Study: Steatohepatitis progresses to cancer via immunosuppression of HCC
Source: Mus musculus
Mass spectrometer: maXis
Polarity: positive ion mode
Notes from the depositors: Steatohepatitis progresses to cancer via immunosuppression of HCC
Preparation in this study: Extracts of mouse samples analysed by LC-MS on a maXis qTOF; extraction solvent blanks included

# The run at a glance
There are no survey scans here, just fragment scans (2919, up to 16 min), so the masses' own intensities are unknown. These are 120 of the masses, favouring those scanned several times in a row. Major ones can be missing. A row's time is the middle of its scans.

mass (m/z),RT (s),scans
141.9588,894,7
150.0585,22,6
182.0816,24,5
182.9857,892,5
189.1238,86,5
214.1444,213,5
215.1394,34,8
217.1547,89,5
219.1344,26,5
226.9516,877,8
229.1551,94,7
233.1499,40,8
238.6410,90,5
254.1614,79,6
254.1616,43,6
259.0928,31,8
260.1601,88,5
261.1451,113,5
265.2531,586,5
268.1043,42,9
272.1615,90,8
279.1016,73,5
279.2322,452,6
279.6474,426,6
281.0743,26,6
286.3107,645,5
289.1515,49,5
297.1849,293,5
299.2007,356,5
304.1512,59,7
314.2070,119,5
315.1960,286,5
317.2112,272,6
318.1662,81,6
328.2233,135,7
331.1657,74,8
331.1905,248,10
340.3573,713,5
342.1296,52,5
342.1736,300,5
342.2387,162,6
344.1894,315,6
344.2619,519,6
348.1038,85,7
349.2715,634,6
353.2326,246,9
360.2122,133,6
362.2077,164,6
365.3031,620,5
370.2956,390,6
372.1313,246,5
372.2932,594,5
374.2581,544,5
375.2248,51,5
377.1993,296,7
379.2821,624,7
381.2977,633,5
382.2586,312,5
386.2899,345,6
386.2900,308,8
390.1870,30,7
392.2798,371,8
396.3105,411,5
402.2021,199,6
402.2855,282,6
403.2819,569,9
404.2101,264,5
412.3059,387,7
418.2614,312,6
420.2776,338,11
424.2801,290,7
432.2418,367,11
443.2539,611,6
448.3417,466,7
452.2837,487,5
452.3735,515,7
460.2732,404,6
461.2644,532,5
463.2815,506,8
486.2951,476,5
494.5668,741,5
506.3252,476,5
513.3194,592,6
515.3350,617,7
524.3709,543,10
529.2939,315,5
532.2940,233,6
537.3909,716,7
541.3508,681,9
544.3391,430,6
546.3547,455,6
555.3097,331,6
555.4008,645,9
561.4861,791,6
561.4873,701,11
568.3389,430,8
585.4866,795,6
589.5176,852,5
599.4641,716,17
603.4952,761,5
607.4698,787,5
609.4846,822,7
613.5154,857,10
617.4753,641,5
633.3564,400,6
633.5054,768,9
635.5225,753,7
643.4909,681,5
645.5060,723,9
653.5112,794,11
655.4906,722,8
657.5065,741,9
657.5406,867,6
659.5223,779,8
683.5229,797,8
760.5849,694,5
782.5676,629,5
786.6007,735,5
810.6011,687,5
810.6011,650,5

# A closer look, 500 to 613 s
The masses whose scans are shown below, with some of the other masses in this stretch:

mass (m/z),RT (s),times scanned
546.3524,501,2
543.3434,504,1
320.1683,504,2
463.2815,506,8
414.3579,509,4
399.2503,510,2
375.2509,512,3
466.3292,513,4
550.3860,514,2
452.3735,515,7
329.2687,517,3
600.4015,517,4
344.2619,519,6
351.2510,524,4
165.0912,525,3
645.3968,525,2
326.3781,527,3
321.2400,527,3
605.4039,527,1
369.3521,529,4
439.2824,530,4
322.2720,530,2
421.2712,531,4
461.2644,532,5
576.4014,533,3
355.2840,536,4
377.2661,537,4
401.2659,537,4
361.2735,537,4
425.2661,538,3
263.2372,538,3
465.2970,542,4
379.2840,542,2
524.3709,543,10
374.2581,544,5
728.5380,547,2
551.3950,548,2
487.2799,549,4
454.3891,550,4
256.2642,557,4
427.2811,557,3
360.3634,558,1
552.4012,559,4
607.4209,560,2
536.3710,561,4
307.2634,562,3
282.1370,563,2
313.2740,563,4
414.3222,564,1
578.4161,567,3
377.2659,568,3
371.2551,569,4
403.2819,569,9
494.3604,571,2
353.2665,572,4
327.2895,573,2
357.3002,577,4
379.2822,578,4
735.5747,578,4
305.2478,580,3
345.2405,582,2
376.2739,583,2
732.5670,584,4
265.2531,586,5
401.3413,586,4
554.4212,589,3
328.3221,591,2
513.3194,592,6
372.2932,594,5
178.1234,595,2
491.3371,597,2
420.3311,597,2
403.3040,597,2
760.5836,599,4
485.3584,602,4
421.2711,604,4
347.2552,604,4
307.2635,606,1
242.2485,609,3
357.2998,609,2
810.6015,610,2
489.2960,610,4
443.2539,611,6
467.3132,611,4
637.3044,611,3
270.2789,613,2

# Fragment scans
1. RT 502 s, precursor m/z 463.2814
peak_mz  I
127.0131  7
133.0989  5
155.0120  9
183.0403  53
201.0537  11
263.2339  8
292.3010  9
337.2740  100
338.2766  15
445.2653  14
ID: [M+H]+ of C23H43O7P; a weak lead is CCCCCC=CCC=CCCCCCCCC(=O)OCC(O)COP(=O)(O)OCC or something close to it. A better scan would help confirm this. Estimated probability 0.66.
Annotated peaks:
201.0537 C12H9O3+
337.2740 C21H37O3+

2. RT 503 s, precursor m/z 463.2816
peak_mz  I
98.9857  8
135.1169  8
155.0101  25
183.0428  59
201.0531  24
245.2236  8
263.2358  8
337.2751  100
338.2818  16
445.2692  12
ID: [M+H]+ of C23H43O7P; a weak lead is CCCCCC=CCC=CCCCCCCCC(=O)OCC(O)COP(=O)(O)OCC or something close to it. Estimated probability 0.52. Class: Glycerophospholipids.
Possible structures for C23H43O7P [M+H]+ (probability):
CCCCCC=CCC=CCCCCCCCC(=O)OCC(O)COP(=O)(O)OCC 0.41
CCCCCC=CCC=CCCCCCCCC(=O)OC(CO)COP(=O)(O)OCC (in silico) 0.05
other 0.54
Annotated peaks:
135.1169 C10H15+
155.0101 C3H8O5P+
201.0531 C5H14O6P+
263.2358 C18H31O+
337.2751 C21H37O3+
445.2692 C23H42O6P+

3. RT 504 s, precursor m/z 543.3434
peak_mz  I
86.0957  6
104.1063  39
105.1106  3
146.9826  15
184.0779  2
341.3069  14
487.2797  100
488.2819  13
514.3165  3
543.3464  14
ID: A weak lead: LPS 18:0, C24H48NO9P, [M+NH4]+. This ion alone may not settle the call. Estimated probability 0.68.
Annotated peaks:
86.0957 C5H12N+
104.1063 C5H14NO+
487.2797 C20H44N2O9P+
543.3464 C24H52N2O9P+ precursor

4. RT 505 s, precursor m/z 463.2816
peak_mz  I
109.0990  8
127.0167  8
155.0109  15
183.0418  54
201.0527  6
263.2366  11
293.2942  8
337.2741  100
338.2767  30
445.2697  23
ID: [M+H]+ of C23H43O7P; probably CCCCCC=CCC=CCCCCCCCC(=O)OCC(O)COP(=O)(O)OCC or a near isomer. Estimated probability 0.72.
Annotated peaks:
155.0109 C3H8O5P+
183.0418 C5H12O5P+
201.0527 C5H14O6P+
263.2366 C18H31O+
337.2741 C21H37O3+
445.2697 C23H42O6P+

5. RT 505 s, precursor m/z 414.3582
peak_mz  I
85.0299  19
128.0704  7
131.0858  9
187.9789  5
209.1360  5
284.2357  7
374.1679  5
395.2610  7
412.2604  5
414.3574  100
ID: Best ion formula, uncertain: C24H48NO4+.

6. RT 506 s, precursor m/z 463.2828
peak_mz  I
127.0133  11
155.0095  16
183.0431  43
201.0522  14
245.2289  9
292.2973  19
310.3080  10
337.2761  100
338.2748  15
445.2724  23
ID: [M+H]+ of C23H43O7P; probably CCCCCC=CCC=CCCCCCCCC(=O)OCC(O)COP(=O)(O)OCC or a near isomer. Estimated probability 0.71. Class: Glycerophospholipids.
Annotated peaks:
155.0095 C3H8O5P+
183.0431 C12H7O2+
201.0522 C5H14O6P+
337.2761 C21H37O3+
445.2724 C23H42O6P+

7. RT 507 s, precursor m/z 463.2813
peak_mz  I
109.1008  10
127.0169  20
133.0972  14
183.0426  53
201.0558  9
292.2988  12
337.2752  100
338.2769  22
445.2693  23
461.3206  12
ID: [M+H]+ of C23H43O7P; probably CCCCCC=CCC=CCCCCCCCC(=O)OCC(O)COP(=O)(O)OCC or a near isomer. Estimated probability 0.77. Class: Glycerophospholipids.
Annotated peaks:
109.1008 C8H13+
183.0426 C5H12O5P+
201.0558 C12H9O3+
337.2752 C21H37O3+
445.2693 C23H42O6P+

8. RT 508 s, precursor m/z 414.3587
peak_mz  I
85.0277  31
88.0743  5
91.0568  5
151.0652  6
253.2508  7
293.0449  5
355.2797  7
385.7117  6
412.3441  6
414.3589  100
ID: Best ion formula, uncertain: C24H48NO4+.

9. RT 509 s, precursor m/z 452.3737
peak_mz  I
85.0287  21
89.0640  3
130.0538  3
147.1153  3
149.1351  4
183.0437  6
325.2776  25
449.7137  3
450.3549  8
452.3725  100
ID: Fragments with one fitting formula: 85.0287 C4H5O2+. Tentative formulas, best first: C27H50NO4+, score 0.38.

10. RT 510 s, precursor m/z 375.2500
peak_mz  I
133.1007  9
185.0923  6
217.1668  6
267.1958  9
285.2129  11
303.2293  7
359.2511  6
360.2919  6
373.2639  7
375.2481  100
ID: Best ion formula, uncertain: C21H36NaO4+. A better scan would help confirm this.

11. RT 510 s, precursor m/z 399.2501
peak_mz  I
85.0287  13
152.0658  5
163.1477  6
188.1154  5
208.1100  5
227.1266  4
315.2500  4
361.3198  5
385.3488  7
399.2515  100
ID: Fragments with one fitting formula: 163.1477 C12H19+, 85.0287 C4H5O2+.

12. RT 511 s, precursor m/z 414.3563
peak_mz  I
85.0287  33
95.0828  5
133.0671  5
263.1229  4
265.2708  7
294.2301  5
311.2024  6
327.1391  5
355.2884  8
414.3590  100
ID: Best ion formula, uncertain: C24H48NO4+.

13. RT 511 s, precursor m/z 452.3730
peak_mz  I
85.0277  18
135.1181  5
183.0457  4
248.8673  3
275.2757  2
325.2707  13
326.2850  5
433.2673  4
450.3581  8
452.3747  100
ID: Fragments with one fitting formula: 85.0277 C4H5O2+.

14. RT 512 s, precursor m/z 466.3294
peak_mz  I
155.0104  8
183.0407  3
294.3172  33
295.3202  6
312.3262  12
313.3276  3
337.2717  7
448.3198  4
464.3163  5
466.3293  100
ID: Likely the lipid LPE O-18:1 (C23H48NO6P, [M+H]+). Estimated probability 0.86.
Annotated peaks:
155.0104 C3H8O5P+
183.0407 C5H12O5P+
294.3172 C20H40N+
312.3262 C20H42NO+
337.2717 C21H37O3+
448.3198 C23H47NO5P+
466.3293 C23H49NO6P+ precursor

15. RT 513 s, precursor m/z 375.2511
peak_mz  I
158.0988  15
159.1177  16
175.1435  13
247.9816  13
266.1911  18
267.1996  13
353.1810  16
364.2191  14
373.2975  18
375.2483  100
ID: Best ion formula, uncertain: C21H36NaO4+. A better scan would help confirm this. Much of the strong signal is not assigned to this ion.

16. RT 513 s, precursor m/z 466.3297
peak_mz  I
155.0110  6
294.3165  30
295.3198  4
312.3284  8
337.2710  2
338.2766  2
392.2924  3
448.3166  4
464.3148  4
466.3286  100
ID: A weak lead: LPE O-18:1, C23H48NO6P, [M+H]+. A better scan would help confirm this. Estimated probability 0.69.
Annotated peaks:
155.0110 C3H8O5P+
294.3165 C20H40N+
392.2924 C20H43NO4P+
448.3166 C23H47NO5P+
466.3286 C23H49NO6P+ precursor

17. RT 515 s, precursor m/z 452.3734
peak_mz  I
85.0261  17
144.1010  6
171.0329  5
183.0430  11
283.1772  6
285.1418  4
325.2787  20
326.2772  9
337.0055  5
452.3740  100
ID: Best ion formula, uncertain: C27H50NO4+.

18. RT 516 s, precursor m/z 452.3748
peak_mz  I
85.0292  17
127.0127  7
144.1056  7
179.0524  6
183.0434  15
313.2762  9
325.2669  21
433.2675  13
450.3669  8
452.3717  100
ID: Fragments with one fitting formula: 85.0292 C4H5O2+.

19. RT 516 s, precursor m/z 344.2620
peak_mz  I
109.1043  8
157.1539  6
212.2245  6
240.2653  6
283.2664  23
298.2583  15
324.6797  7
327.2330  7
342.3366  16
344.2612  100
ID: Best ion formula, uncertain: C19H38NO2S+. A better scan would help confirm this.

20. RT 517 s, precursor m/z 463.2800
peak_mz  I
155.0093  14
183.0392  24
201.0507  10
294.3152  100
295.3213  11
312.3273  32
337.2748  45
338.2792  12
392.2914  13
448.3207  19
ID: Best ion formula, uncertain: C23H44O7P+.

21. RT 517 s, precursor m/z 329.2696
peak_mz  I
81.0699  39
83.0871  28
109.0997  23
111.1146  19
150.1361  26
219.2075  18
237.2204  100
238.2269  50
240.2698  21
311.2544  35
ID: Best ion formula, uncertain: C19H37O4+. Much of the strong signal is not assigned to this ion.

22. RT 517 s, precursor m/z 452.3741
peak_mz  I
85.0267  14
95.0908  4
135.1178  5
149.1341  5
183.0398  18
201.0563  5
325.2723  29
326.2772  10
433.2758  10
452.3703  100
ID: Best ion formula, uncertain: C27H50NO4+.

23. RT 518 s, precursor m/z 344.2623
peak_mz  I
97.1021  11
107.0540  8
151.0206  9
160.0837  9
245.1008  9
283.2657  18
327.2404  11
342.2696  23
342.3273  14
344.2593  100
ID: Best ion formula, uncertain: C19H38NO2S+. A better scan would help confirm this.

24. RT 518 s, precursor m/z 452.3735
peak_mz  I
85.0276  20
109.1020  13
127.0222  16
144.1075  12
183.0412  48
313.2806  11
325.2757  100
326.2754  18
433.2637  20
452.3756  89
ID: Best ion formula, uncertain: C27H50NO4+. Estimated probability 0.60.
Annotated peaks:
85.0276 C4H5O2+
109.1020 C8H13+
325.2757 C20H37O3+
452.3756 C27H50NO4+ precursor

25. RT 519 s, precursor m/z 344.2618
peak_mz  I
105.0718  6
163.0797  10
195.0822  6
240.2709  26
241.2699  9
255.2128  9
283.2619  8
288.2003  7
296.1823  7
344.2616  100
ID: Best ion formula, uncertain: C19H38NO2S+. A better scan would help confirm this.

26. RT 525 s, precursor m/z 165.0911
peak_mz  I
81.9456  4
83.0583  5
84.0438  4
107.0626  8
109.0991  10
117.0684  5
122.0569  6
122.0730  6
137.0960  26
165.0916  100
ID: Best ion formula, uncertain: C10H13O2+.

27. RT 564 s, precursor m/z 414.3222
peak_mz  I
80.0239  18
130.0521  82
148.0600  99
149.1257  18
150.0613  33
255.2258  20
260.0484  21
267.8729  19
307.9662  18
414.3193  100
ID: [M+H]+ of C23H43NO5; probably Glu-C18:0, CCCCCCCCCCCCCCCCCC(=O)NC(CCC(=O)O)C(=O)O or a near isomer.

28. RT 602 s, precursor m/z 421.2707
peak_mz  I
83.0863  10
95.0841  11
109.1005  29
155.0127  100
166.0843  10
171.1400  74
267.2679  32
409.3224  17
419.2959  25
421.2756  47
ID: Best ion formula, uncertain: C21H42O6P+. A better scan would help confirm this.

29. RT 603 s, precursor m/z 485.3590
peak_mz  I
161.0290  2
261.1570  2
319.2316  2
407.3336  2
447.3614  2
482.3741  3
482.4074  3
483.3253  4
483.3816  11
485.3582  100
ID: Best ion formula, uncertain: C29H50NaO4+. This ion alone may not settle the call.

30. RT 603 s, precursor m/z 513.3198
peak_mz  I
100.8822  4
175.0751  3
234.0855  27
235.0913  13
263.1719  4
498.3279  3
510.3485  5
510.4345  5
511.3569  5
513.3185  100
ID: Best ion formula, uncertain: C29H46NaO6+. A better scan would help confirm this.

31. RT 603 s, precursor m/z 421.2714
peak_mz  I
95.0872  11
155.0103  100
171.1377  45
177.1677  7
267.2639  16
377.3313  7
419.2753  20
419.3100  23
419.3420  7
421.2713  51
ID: Best ion formula, uncertain: C21H42O6P+. Estimated probability 0.60.
Possible structures for C21H41O6P [M+H]+ (probability):
CPA(18:0/0:0), CCCCCCCCCCCCCCCCCC(=O)OCC1COP(=O)(O)O1 0.18
CCCCCCCC=CCCCCCCCCC1OCC(COP(=O)(O)O)O1 0.07
other 0.75
Annotated peaks:
155.0103 C3H8O5P+
171.1377 C10H19O2+
421.2713 C21H42O6P+ precursor

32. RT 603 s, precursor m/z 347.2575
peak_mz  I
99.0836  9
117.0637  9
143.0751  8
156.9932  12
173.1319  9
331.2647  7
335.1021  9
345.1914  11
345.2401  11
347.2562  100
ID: Best ion formula, uncertain: C20H36NaO3+. A better scan would help confirm this.

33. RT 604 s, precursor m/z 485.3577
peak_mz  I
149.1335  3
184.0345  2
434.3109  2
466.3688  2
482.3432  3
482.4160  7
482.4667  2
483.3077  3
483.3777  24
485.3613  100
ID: Best ion formula, uncertain: C29H50NaO4+. This ion alone may not settle the call.

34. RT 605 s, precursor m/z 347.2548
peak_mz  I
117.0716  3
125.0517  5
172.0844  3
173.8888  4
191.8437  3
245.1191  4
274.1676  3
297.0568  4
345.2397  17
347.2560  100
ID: Best ion formula, uncertain: C20H36NaO3+. A better scan would help confirm this.

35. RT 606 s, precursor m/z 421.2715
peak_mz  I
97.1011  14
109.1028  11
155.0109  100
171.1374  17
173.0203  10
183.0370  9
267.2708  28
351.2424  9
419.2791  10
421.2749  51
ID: Fragments with one fitting formula: 97.1011 C7H13+.

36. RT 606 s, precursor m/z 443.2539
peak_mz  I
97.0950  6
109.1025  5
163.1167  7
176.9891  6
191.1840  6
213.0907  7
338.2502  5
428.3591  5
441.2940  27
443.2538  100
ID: Unknown.

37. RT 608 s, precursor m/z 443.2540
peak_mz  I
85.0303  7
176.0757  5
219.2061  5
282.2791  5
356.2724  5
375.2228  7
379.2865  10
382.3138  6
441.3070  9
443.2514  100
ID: Best ion formula, uncertain: C21H41NaO6P+. This ion alone may not settle the call.

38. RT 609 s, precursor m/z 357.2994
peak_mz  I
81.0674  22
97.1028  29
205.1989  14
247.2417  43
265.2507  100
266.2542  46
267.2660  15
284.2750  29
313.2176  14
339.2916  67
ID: Likely formula C21H40O4 ([M+H]+, ion C21H41O4+). Estimated probability 0.79.
Annotated peaks:
247.2417 C18H31+
265.2507 C18H33O+
339.2916 C21H39O3+

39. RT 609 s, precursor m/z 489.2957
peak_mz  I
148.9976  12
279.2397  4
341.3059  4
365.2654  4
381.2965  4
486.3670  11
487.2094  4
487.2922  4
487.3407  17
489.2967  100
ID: Best ion formula, uncertain: C23H47NaO7P+. This ion alone may not settle the call.

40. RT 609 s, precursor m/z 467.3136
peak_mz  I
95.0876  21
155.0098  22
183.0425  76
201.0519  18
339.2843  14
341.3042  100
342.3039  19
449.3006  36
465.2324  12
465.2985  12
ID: Likely formula C23H47O7P ([M+H]+, ion C23H48O7P+). Estimated probability 0.84.
Possible structures for C23H47O7P [M+H]+ (probability):
CCCCCCCCCCCCCCCCCC(=O)OCC(O)COP(=O)(O)OCC (in silico) 0.15
CCCCCCCCCCCCCCCCCC(=O)OCC(O)COP(=O)(OC)OC (in silico) 0.06
other 0.79
Annotated peaks:
155.0098 C3H8O5P+
183.0425 C5H12O5P+
201.0519 C5H14O6P+
341.3042 C21H41O3+
449.3006 C23H46O6P+

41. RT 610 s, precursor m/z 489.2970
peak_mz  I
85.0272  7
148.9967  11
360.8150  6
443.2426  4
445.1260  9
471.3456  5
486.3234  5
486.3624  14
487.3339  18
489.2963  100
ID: Elutes with scan 40, and the two masses fit one molecule, C23H47O7P, as [M+H]+ there and [M+Na]+ here. The ion is then C23H47NaO7P+.

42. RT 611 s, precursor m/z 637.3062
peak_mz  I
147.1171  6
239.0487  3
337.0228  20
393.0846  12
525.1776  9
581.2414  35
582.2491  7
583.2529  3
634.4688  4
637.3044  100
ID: Best ion formula, uncertain: C33H51O8P2+. Estimated probability 0.58.
Possible structures for C33H50O8P2 [M+H]+ (probability):
CC(C)(C)c1ccc(OP2(=O)OCC3(CO2)COP(=O)(Oc2ccc(C(C)(C)C)cc2C(C)(C)C)OC3)c(C(C)(C)C)c1 0.47
other 0.53
Annotated peaks:
147.1171 C11H15+
337.0228 C11H15O8P2+
393.0846 C15H23O8P2+
525.1776 C25H35O8P2+
581.2414 C29H43O8P2+
582.2491 C29H44O8P2+•
637.3044 C33H51O8P2+ precursor

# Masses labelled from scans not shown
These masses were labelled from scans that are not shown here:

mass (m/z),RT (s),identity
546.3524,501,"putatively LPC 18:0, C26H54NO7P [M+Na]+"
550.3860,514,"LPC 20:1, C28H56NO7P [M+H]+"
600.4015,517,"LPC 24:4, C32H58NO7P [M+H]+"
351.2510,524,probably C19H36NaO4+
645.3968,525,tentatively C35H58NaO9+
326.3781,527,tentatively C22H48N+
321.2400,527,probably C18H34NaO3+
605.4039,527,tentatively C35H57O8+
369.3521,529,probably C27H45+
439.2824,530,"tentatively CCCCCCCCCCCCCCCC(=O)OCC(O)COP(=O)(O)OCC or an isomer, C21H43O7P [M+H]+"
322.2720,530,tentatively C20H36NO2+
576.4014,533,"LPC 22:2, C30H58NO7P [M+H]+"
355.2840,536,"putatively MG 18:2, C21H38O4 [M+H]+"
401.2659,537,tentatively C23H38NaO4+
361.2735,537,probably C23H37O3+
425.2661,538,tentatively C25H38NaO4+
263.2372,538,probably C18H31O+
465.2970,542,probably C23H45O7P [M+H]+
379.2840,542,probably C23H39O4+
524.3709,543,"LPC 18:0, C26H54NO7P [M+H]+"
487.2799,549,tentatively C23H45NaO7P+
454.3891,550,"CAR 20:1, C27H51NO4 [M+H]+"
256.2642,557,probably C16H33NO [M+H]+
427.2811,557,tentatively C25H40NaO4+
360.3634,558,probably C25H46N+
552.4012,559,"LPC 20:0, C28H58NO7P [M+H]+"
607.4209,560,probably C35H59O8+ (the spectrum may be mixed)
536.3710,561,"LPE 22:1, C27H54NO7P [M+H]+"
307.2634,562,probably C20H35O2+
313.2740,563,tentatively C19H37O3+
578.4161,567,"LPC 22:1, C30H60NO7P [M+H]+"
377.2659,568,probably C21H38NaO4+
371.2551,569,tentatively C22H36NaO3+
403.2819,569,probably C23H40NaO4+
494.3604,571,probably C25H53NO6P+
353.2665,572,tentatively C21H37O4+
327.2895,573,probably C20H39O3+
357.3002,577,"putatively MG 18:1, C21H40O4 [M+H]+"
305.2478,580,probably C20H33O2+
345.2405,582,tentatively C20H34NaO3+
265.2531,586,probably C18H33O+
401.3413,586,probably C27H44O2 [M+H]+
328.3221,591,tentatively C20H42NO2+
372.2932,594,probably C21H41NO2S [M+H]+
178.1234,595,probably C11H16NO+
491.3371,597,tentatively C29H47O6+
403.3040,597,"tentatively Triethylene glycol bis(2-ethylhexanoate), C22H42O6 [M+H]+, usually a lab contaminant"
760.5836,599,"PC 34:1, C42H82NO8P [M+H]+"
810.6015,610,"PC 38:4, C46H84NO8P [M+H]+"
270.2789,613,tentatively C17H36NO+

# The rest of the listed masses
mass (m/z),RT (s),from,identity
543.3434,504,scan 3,"tentatively LPS 18:0, C24H48NO9P [M+NH4]+"
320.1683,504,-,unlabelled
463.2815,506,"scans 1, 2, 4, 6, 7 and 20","likely CCCCCC=CCC=CCCCCCCCC(=O)OCC(O)COP(=O)(O)OCC or an isomer, C23H43O7P [M+H]+"
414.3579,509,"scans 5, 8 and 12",tentatively C24H48NO4+
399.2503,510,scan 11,unlabelled
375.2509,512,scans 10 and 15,tentatively C21H36NaO4+
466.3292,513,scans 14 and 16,"likely LPE O-18:1, C23H48NO6P [M+H]+"
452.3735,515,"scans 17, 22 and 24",tentatively C27H50NO4+
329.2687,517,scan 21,tentatively C19H37O4+ (the spectrum may be mixed)
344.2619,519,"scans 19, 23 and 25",tentatively C19H38NO2S+
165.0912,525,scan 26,tentatively C10H13O2+
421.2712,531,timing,probably [M+H-H2O]+ of the molecule that gives 439.2824 (tentatively CCCCCCCCCCCCCCCC(=O)OCC(O)COP(=O)(O)OCC or an isomer)
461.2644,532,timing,probably [M+Na]+ of the molecule that gives 439.2824 (tentatively CCCCCCCCCCCCCCCC(=O)OCC(O)COP(=O)(O)OCC or an isomer)
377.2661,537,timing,probably [M+Na]+ of the molecule that gives 355.2840 (putatively MG 18:2)
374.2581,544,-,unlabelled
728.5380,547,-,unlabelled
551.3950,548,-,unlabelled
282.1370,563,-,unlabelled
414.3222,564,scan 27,"likely Glu-C18:0 or an isomer, C23H43NO5 [M+H]+"
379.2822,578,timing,probably [M+Na]+ of the molecule that gives 357.3002 (putatively MG 18:1)
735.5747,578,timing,probably [2M+Na]+ of the molecule that gives 357.3002 (putatively MG 18:1)
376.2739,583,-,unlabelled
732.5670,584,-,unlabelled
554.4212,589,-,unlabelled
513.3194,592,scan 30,tentatively C29H46NaO6+
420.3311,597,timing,"probably [M+NH4]+ of the molecule that gives 403.3040 (tentatively Triethylene glycol bis(2-ethylhexanoate)), usually a lab contaminant"
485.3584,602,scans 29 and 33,tentatively C29H50NaO4+
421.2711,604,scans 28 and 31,tentatively C21H42O6P+
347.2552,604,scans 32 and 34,tentatively C20H36NaO3+
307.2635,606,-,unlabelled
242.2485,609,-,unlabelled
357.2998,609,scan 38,probably C21H40O4 [M+H]+
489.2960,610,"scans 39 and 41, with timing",probably [M+Na]+ of the molecule that gives 467.3132 (C23H47O7P)
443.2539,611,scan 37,tentatively C21H41NaO6P+
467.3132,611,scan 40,probably C23H47O7P [M+H]+
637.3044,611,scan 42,tentatively C33H51O8P2+

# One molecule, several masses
- At 530 s, 3 masses probably come from one molecule, tentatively CCCCCCCCCCCCCCCC(=O)OCC(O)COP(=O)(O)OCC or an isomer (C21H43O7P): 439.2824 [M+H]+, 461.2644 [M+Na]+ and 421.2712 [M+H-H2O]+.
- At 536 s, 2 masses probably come from one molecule, putatively MG 18:2 (C21H38O4): 355.2840 [M+H]+ and 377.2661 [M+Na]+.
- At 577 s, 3 masses probably come from one molecule, putatively MG 18:1 (C21H40O4): 357.3002 [M+H]+, 379.2822 [M+Na]+ and 735.5747 [2M+Na]+.
- At 597 s, 2 masses probably come from one molecule, tentatively Triethylene glycol bis(2-ethylhexanoate) (C22H42O6), usually a lab contaminant: 403.3040 [M+H]+ and 420.3311 [M+NH4]+.
- At 611 s, 2 masses probably come from one molecule, C23H47O7P: 467.3132 [M+H]+ and 489.2960 [M+Na]+.